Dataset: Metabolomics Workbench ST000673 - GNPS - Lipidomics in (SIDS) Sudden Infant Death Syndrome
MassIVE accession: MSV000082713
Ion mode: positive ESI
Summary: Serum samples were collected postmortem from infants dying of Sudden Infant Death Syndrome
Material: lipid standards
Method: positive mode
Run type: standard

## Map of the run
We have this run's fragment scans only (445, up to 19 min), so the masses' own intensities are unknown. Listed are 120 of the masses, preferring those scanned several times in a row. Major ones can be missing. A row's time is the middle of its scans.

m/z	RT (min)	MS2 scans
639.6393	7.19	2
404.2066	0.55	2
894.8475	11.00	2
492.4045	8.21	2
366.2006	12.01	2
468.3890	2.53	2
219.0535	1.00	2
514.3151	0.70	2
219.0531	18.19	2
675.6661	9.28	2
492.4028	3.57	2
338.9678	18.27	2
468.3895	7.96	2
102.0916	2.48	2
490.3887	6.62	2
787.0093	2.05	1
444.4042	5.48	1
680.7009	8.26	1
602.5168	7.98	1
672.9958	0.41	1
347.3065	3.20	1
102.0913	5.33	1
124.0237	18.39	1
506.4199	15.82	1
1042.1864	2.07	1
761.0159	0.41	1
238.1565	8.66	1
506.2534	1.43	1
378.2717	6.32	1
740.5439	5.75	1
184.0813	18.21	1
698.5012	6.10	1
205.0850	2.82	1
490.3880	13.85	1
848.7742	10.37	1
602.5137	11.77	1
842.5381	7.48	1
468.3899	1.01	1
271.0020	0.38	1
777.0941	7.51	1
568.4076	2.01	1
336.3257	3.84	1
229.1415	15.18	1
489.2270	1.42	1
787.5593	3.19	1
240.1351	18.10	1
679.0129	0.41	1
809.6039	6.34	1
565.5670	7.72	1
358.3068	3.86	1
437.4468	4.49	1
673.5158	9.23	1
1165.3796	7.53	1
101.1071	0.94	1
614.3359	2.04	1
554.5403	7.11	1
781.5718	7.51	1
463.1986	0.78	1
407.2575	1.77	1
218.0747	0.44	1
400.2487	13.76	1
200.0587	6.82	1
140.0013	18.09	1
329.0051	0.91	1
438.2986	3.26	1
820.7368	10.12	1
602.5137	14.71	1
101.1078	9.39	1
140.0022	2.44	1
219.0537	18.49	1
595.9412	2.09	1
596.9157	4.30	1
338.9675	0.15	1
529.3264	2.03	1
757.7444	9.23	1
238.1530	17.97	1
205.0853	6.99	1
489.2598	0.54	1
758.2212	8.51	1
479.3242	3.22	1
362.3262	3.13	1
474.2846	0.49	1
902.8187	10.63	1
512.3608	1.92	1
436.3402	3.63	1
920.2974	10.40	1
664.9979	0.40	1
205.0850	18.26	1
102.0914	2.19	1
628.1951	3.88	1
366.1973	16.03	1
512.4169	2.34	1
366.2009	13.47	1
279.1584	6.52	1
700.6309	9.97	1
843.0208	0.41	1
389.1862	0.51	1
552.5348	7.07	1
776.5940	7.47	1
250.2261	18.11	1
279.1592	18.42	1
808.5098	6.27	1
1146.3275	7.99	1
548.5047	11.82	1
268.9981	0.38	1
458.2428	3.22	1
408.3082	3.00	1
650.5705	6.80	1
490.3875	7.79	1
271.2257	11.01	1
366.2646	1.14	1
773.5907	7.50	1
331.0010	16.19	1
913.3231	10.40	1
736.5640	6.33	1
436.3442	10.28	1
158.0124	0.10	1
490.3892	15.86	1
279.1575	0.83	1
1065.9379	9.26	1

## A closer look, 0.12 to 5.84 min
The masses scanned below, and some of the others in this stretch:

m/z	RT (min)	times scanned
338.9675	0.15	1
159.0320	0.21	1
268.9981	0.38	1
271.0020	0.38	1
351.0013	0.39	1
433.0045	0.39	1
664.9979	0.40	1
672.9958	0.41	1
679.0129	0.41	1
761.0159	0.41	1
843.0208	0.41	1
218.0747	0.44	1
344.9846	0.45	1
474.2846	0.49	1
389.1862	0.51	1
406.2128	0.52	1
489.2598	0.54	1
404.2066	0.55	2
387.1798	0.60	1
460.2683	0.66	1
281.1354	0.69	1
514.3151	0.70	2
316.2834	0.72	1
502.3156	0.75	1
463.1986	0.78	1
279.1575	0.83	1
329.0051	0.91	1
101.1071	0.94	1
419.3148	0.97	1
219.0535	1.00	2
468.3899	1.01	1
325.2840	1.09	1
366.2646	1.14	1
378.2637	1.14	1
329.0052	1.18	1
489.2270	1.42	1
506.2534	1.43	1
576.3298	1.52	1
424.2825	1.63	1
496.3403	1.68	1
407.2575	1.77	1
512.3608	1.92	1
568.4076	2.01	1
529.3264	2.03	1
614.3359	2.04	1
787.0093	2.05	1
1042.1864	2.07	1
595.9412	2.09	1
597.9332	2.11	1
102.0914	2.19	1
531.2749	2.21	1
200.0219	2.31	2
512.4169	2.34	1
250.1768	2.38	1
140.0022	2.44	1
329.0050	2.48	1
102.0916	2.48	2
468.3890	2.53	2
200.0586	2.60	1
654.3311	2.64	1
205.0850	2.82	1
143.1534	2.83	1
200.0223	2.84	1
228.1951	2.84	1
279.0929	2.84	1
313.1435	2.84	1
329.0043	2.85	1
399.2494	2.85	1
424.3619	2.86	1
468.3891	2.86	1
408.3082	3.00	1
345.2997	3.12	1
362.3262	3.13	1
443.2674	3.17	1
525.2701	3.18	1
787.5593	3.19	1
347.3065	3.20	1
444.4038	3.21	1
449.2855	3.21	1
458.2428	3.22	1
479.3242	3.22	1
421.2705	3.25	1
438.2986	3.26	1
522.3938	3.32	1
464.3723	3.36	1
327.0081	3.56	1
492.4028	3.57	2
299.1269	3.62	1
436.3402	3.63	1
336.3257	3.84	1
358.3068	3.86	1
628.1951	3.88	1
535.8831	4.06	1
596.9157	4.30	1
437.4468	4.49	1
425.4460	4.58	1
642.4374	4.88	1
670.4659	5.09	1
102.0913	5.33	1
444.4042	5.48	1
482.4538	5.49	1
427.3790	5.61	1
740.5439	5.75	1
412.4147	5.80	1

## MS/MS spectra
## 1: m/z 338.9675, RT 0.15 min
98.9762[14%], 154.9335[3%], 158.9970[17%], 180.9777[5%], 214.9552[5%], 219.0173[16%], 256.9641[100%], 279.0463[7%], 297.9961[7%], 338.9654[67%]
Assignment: Likely inorganic or metal-containing ion.

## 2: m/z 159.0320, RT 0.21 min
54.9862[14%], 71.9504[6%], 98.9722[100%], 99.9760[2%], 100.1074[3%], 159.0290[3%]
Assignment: Likely inorganic or metal-containing ion.

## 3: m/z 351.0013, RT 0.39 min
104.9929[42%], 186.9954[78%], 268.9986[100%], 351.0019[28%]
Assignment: Likely salt cluster ion: C8H12O8Na5+.

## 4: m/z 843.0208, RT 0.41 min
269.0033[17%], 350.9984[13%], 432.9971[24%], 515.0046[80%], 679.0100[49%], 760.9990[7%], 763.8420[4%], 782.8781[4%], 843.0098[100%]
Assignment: Likely salt cluster ion: C20H30O20Na11+.

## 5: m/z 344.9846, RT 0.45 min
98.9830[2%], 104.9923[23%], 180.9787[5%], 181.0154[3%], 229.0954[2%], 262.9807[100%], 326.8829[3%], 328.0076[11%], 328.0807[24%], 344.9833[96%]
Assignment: Tentative formulas, best first: C11H9N2O7S2+, score 0.45.

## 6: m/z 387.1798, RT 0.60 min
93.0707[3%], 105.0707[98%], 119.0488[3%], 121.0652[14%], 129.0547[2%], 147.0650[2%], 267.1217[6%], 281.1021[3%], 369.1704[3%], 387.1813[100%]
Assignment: Composition C22H27O6+; not identified further.
Annotated peaks:
105.0707 C8H9+
121.0652 C8H9O+
267.1217 C14H19O5+ loss of C8H8O
387.1813 C22H27O6+ precursor

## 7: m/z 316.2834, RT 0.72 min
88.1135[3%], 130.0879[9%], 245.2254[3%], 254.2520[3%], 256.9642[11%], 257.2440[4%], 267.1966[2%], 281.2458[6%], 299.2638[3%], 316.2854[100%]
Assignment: Losses from the precursor: H2O + NH3 to 281.2458.

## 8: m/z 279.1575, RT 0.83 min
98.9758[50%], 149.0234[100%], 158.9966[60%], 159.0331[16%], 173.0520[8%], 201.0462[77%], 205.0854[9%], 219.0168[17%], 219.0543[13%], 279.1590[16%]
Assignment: Likely calcium adduct ion: CaC10H27N2O4+.

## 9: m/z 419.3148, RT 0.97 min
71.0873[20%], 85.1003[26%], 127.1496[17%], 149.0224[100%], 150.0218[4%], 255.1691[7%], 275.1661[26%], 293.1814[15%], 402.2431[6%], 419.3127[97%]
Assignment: Ion formula probably C26H43O4+. The call may need more than this one scan.
Annotated peaks:
85.1003 C6H13+
149.0224 C8H5O3+
275.1661 C17H23O3+ loss of C9H20O
419.3127 C26H43O4+ precursor
Chance of each structure for C26H42O4 [M+H]+:
Diisononyl phthalate, CC(C)CCCCCCOC(=O)c1ccccc1C(=O)OCCCCCCC(C)C 16%
Maxacalcitol, C=C1C(=CC=C2CCCC3(C)C2CCC3C(C)OCCC(C)(C)O)CC(O)CC1O 12%
Bis(3,5,5-trimethylhexyl) phthalate, CC(CCOC(=O)c1ccccc1C(=O)OCCC(C)CC(C)(C)C)CC(C)(C)C 5%
Dinonyl phthalate, CCCCCCCCCOC(=O)c1ccccc1C(=O)OCCCCCCCCC 4%
other 63%

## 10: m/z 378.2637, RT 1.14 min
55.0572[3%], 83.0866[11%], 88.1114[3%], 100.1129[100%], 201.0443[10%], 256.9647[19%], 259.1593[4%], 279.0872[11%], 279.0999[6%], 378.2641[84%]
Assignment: Ion C22H36NO4+, likely [M+H]+ of C22H35NO4; structure open. Class: Benzene and substituted derivatives.
Annotated peaks:
100.1129 C6H14N+
378.2641 C22H36NO4+ precursor

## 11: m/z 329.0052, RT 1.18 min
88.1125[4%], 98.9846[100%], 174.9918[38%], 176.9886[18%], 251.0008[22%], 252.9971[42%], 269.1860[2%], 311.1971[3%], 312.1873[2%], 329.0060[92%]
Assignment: Ion formula probably C9H19Cl3O4P+. The selected precursor is its M+2 isotope peak.

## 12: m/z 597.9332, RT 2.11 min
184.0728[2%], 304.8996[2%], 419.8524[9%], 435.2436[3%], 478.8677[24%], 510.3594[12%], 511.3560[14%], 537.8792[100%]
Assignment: Likely inorganic or metal-containing ion.

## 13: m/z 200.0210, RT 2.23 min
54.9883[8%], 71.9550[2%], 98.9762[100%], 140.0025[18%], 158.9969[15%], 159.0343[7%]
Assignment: Likely calcium adduct ion: CaC6H10NO4+.

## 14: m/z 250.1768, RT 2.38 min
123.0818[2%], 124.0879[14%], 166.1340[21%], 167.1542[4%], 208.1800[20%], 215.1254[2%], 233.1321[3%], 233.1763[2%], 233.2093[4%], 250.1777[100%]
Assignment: Ion C13H25NNaO2+, likely [M+Na]+ of C13H25NO2; structure open. Another ion of the same compound would help confirm this.

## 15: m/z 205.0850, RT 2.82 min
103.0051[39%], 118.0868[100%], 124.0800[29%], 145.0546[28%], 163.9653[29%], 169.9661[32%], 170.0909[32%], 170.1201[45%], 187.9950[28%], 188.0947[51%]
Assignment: Ion formula probably C12H13O3+. The call may need more than this one scan. Much of the strong signal is not assigned to this ion.

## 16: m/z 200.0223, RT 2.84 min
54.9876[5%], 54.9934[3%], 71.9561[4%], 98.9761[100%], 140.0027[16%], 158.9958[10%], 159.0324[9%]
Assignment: Likely calcium adduct ion: CaC6H10NO4+.

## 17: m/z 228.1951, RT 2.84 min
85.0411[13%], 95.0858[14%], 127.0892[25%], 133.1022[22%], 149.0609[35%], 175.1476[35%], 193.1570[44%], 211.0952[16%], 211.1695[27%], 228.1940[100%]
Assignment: Losses from the precursor: NH3 to 211.1695, H2O + NH3 to 193.1570. Low-mass fragments fit 95.0858 C7H11+.

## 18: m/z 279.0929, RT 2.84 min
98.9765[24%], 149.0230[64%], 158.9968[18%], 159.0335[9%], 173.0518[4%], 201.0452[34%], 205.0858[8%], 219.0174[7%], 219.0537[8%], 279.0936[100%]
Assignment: Composition C18H16OP+; not identified further.

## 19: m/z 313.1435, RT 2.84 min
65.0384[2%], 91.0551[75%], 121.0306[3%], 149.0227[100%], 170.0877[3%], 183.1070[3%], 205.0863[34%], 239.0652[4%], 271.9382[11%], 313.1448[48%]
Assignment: [M+H]+ of C19H20O4; probably Benzyl butyl phthalate, CCCCOC(=O)c1ccccc1C(=O)OCc1ccccc1 or a near isomer. Class: Benzene and substituted derivatives.
Annotated peaks:
91.0551 C7H7+
149.0227 C8H5O3+ loss of C11H16O
205.0863 C12H13O3+ loss of C7H8O
313.1448 C19H21O4+ precursor
Chance of each structure for C19H20O4 [M+H]+:
Benzyl butyl phthalate, CCCCOC(=O)c1ccccc1C(=O)OCc1ccccc1 45%
other 55%

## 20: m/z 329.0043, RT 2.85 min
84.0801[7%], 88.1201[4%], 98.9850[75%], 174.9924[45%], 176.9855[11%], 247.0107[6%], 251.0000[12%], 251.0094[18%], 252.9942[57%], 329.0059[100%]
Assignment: Low-mass fragments fit 84.0801 C5H10N+. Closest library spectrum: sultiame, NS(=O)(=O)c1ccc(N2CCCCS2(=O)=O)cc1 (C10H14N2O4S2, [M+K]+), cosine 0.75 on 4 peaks; too weak to name it.

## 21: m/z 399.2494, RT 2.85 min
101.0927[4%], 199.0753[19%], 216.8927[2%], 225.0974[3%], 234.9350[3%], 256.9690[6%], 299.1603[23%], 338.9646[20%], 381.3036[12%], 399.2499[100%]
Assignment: Tri(butoxyethyl)phosphate, CCCCOCCOP(=O)(OCCOCCCC)OCCOCCCC or a close isomer (C18H39O7P, [M+H]+).

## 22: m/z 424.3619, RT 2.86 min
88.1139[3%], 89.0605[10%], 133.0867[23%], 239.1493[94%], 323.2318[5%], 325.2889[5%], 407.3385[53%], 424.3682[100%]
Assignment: Low-mass fragments fit 133.0867 C6H13O3+, 89.0605 C4H9O2+. Often a marker: 133.0867 (polyethylene glycol unit); isomers are possible.

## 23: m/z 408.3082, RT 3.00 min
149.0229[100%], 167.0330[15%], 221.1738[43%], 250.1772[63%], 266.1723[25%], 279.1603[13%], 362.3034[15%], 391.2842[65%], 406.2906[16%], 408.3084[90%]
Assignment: Ion C24H42NO4+, likely [M+NH4]+ of C24H38O4; structure open. Class: Benzene and substituted derivatives.
Annotated peaks:
149.0229 C8H5O3+
167.0330 C8H7O4+
221.1738 C11H25O4+ loss of C13H17N
279.1603 C16H23O4+ loss of C8H19N
362.3034 C23H40NO2+ loss of CH2O2
391.2842 C24H39O4+ loss of NH3
408.3084 C24H42NO4+ precursor

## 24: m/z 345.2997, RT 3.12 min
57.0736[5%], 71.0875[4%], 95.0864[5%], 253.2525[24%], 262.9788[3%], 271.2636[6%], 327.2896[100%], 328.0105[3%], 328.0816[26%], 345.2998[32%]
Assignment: Ion C20H41O4+, likely [M+H]+ of C20H40O4; structure open. This scan alone may not settle the call.
Annotated peaks:
95.0864 C7H11+
253.2525 C17H33O+ loss of C3H8O3
271.2636 C17H35O2+ loss of C3H6O2
327.2896 C20H39O3+ loss of H2O
345.2998 C20H41O4+ precursor

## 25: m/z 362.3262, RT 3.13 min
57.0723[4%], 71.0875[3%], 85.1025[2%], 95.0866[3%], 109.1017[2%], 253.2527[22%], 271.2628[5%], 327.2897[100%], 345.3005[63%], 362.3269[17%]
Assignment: Elutes with scan 24, and together they fit one molecule, C20H40O4, as [M+H]+ there and [M+NH4]+ here. Likely the lipid MG 17:0 (C20H40O4, [M+NH4]+).
Annotated peaks:
253.2527 C17H33O+
271.2628 C17H35O2+ loss of C3H9NO2
327.2897 C20H39O3+ loss of H2O + NH3
345.3005 C20H41O4+ loss of NH3
362.3269 C20H44NO4+ precursor

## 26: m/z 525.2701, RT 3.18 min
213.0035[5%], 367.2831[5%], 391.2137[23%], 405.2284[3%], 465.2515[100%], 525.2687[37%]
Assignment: Tentative formulas, best first: C27H41O10+, score 0.44.

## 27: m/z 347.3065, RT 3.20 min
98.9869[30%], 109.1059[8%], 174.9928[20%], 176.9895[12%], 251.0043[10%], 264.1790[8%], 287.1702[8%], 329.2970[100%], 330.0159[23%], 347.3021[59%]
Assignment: Tentatively didecylphosphinic acid, CCCCCCCCCCP(=O)(O)CCCCCCCCCC or a related isomer (C20H43O2P, [M+H]+). This scan alone may not settle the call.

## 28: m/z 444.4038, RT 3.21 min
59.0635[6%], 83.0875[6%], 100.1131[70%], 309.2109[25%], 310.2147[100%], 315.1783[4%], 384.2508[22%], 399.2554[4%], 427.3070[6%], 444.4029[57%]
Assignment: Ion formula probably C26H54NO4+. The call may need more than this one scan.

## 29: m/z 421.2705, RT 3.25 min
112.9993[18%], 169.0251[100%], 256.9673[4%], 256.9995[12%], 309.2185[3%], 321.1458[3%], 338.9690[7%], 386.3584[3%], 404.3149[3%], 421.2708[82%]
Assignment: Tentative formulas, best first: C21H42O6P+, score 0.28.

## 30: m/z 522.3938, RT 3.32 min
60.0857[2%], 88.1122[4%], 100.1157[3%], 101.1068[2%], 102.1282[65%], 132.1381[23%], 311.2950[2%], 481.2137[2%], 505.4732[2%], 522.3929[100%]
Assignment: Ion formula probably C27H57NO6P+.
Annotated peaks:
88.1122 C5H14N+
102.1282 C6H16N+
132.1381 C7H18NO+
522.3929 C27H57NO6P+ precursor

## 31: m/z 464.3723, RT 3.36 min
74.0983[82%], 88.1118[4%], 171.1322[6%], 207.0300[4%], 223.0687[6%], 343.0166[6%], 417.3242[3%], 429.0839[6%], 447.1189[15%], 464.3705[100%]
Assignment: Ion formula probably C28H50NO4+. This scan alone may not settle the call.

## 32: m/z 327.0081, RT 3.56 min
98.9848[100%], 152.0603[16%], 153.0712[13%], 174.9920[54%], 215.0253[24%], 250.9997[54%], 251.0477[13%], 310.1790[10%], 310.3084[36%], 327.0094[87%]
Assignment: Ion formula probably C9H19Cl3O4P+. This scan alone may not settle the call.

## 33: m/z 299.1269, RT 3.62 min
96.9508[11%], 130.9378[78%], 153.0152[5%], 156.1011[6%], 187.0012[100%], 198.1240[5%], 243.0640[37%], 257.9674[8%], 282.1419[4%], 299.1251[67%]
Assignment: Ion C12H28O2PS2+, likely [M+H]+ of C12H27O2PS2; structure open.
Annotated peaks:
96.9508 H2O2PS+
130.9378 H4O2PS2+ loss of C12H24
187.0012 C4H12O2PS2+ loss of C8H16
243.0640 C8H20O2PS2+ loss of C4H8
299.1251 C12H28O2PS2+ precursor
Chance of each structure for C12H27O2PS2 [M+H]+:
1-bis(butylsulfanyl)phosphoryloxybutane, CCCCOP(=O)(SCCCC)SCCCC 8%
CC(C)COP(=O)(SCC(C)C)SCC(C)C 8%
2-bis(butan-2-ylsulfanyl)phosphoryloxybutane, CCC(C)OP(=O)(SC(C)CC)SC(C)CC 3%
other 81%

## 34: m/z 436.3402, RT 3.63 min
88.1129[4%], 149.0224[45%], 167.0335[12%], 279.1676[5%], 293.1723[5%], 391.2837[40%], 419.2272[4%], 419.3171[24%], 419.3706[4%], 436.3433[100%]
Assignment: Ion C26H46NO4+, likely [M+NH4]+ of C26H42O4; structure open. Class: Benzene and substituted derivatives. This scan alone may not settle the call.
Annotated peaks:
149.0224 C8H5O3+
167.0335 C8H7O4+
391.2837 C24H39O4+ loss of C2H7N
419.3171 C26H43O4+ loss of NH3
436.3433 C26H46NO4+ precursor

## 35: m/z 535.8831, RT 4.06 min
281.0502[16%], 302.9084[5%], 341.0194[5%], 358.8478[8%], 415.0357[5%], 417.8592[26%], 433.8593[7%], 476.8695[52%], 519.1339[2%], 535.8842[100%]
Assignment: Likely inorganic or metal-containing ion.

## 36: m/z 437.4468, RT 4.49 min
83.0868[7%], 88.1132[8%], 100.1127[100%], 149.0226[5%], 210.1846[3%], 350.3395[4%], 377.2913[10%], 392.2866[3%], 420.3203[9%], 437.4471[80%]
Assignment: Ion C28H57N2O+, likely [M+H]+ of C28H56N2O; structure open.
Annotated peaks:
100.1127 C6H14N+
437.4471 C28H57N2O+ precursor

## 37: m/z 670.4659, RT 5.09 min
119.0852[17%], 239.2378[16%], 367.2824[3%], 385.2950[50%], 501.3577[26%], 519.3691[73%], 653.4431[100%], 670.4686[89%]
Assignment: Ion formula probably C40H64NO7+.
Annotated peaks:
119.0852 C9H11+
239.2378 C16H31O+
385.2950 C22H41O5+
501.3577 C31H49O5+ loss of C9H15NO2
519.3691 C31H51O6+ loss of C9H13NO
653.4431 C40H61O7+ loss of NH3
670.4686 C40H64NO7+ precursor

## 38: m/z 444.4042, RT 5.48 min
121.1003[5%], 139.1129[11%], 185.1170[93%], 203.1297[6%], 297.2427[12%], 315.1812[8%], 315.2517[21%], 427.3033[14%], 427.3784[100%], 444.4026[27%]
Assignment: Ion C26H54NO4+, likely [M+NH4]+ of C26H50O4; structure open. Class: Fatty Acyls.
Annotated peaks:
121.1003 C9H13+
185.1170 C10H17O3+
315.2517 C18H35O4+ loss of C8H19N
427.3784 C26H51O4+ loss of NH3
444.4026 C26H54NO4+ precursor

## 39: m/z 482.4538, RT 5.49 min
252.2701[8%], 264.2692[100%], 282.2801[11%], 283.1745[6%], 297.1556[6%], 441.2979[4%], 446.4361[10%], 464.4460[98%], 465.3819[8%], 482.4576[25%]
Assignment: [M+H]+ of C30H59NO3. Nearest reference: Cer 18:1;O2/12:0; the fit is partial. (ceramide).
Annotated peaks:
252.2701 C17H34N+
264.2692 C18H34N+
282.2801 C18H36NO+
446.4361 C30H56NO+ loss of 2 H2O
482.4576 C30H60NO3+ precursor

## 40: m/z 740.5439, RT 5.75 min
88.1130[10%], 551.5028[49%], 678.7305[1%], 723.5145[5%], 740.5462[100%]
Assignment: Ion formula probably C38H79NO10P+.
Annotated peaks:
551.5028 C35H67O4+
723.5145 C38H76O10P+ loss of NH3
740.5462 C38H79NO10P+ precursor

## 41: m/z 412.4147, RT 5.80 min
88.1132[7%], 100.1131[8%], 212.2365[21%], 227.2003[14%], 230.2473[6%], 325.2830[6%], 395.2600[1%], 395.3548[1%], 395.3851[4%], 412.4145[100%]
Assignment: Ion C26H54NO2+, likely [M+H]+ of C26H53NO2; structure open. Class: Fatty Acyls.
Annotated peaks:
100.1131 C6H14N+
212.2365 C14H30N+
227.2003 C14H27O2+ loss of C12H27N
230.2473 C14H32NO+ loss of C12H22O
412.4145 C26H54NO2+ precursor
Chance of each structure for C26H53NO2 [M+H]+:
N-dodecyl-N-(2-hydroxyethyl)dodecanamide, CCCCCCCCCCCCN(CCO)C(=O)CCCCCCCCCCC 18%
CCCCCCCCCCCCNCCOC(=O)CCCCCCCCCCC (in silico) 5%
other 77%

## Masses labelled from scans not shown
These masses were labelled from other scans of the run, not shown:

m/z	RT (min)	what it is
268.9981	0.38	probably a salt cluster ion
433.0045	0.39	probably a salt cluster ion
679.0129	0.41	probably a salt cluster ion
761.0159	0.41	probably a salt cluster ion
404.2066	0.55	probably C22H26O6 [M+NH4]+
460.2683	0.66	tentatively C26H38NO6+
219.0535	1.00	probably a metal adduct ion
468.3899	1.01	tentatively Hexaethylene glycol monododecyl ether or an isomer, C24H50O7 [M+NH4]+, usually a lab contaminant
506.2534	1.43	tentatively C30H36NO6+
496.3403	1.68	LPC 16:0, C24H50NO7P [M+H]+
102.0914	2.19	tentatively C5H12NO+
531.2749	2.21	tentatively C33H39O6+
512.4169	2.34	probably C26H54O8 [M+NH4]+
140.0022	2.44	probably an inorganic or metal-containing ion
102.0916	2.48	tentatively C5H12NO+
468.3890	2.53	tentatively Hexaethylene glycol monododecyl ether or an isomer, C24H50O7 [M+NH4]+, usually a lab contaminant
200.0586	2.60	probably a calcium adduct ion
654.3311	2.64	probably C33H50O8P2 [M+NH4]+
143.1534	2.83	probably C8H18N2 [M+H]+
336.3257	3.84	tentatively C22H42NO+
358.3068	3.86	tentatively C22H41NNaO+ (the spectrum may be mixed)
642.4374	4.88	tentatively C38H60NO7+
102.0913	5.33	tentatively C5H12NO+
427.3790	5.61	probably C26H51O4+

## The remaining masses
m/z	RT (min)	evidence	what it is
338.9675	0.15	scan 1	probably an inorganic or metal-containing ion
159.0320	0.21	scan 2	probably an inorganic or metal-containing ion
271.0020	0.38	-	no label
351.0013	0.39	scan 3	probably a salt cluster ion
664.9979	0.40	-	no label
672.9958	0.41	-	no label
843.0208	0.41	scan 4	probably a salt cluster ion
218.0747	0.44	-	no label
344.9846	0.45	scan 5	no label
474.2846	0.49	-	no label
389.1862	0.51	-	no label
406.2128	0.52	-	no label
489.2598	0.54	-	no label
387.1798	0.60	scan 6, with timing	probably [M+H]+ of the molecule that gives 404.2066 (C22H26O6)
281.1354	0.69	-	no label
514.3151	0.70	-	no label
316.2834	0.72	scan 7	no label
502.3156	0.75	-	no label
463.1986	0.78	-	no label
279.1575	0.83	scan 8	probably a calcium adduct ion
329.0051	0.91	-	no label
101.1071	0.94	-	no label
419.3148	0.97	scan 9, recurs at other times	tentatively C26H43O4+ (perhaps background, or a peak's tail)
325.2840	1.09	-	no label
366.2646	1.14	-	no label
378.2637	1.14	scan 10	probably C22H35NO4 [M+H]+
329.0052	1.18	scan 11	perhaps an isotope peak of C9H19Cl3O4P+
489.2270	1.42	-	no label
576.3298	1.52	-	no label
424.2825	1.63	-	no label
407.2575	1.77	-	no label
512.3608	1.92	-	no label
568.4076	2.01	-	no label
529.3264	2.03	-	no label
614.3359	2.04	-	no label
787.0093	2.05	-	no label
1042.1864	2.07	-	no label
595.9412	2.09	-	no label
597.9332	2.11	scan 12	probably an inorganic or metal-containing ion
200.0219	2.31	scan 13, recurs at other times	probably a calcium adduct ion (perhaps background, or a peak's tail)
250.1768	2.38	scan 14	probably C13H25NO2 [M+Na]+
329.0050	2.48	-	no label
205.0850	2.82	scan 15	tentatively C12H13O3+ (the spectrum may be mixed)
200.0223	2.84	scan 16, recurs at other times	probably a calcium adduct ion (perhaps background, or a peak's tail)
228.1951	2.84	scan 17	no label
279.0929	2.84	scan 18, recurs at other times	probably C18H16OP+ (perhaps background, or a peak's tail)
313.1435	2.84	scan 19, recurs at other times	likely Benzyl butyl phthalate or an isomer, C19H20O4 [M+H]+, usually a lab contaminant (perhaps background, or a peak's tail)
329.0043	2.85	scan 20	no label
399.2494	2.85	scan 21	likely Tri(butoxyethyl)phosphate or an isomer, C18H39O7P [M+H]+, usually a lab contaminant
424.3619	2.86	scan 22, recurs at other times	no label (perhaps background, or a peak's tail)
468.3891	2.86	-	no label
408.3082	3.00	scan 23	probably C24H38O4 [M+NH4]+
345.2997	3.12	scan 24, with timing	probably [M+H]+ of the molecule that gives 362.3262 (likely MG 17:0)
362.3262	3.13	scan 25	likely MG 17:0, C20H40O4 [M+NH4]+
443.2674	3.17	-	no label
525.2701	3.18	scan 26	no label
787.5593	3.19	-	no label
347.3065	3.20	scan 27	tentatively didecylphosphinic acid or an isomer, C20H43O2P [M+H]+, usually a lab contaminant
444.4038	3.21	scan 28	tentatively C26H54NO4+
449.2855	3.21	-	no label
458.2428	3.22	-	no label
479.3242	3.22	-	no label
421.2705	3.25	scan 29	no label
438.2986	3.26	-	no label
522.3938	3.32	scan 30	tentatively C27H57NO6P+
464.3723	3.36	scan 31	tentatively C28H50NO4+
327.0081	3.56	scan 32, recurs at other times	tentatively C9H19Cl3O4P+ (perhaps background, or a peak's tail)
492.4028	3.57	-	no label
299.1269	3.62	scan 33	probably C12H27O2PS2 [M+H]+
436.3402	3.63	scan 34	probably C26H42O4 [M+NH4]+
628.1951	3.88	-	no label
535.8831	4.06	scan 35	probably an inorganic or metal-containing ion
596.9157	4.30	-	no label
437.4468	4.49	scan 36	probably C28H56N2O [M+H]+
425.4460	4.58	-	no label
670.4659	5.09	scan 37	tentatively C40H64NO7+
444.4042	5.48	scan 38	probably C26H50O4 [M+NH4]+
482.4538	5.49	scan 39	tentatively Cer 18:1;O2/12:0 or an isomer, C30H59NO3 [M+H]+
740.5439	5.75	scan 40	tentatively C38H79NO10P+
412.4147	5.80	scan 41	probably C26H53NO2 [M+H]+

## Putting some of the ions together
- At 0.55 min, 2 masses probably come from one molecule, C22H26O6: 404.2066 [M+NH4]+ and 387.1798 [M+H]+.
- At 3.13 min, 2 masses probably come from one molecule, likely MG 17:0 (C20H40O4): 362.3262 [M+NH4]+ and 345.2997 [M+H]+.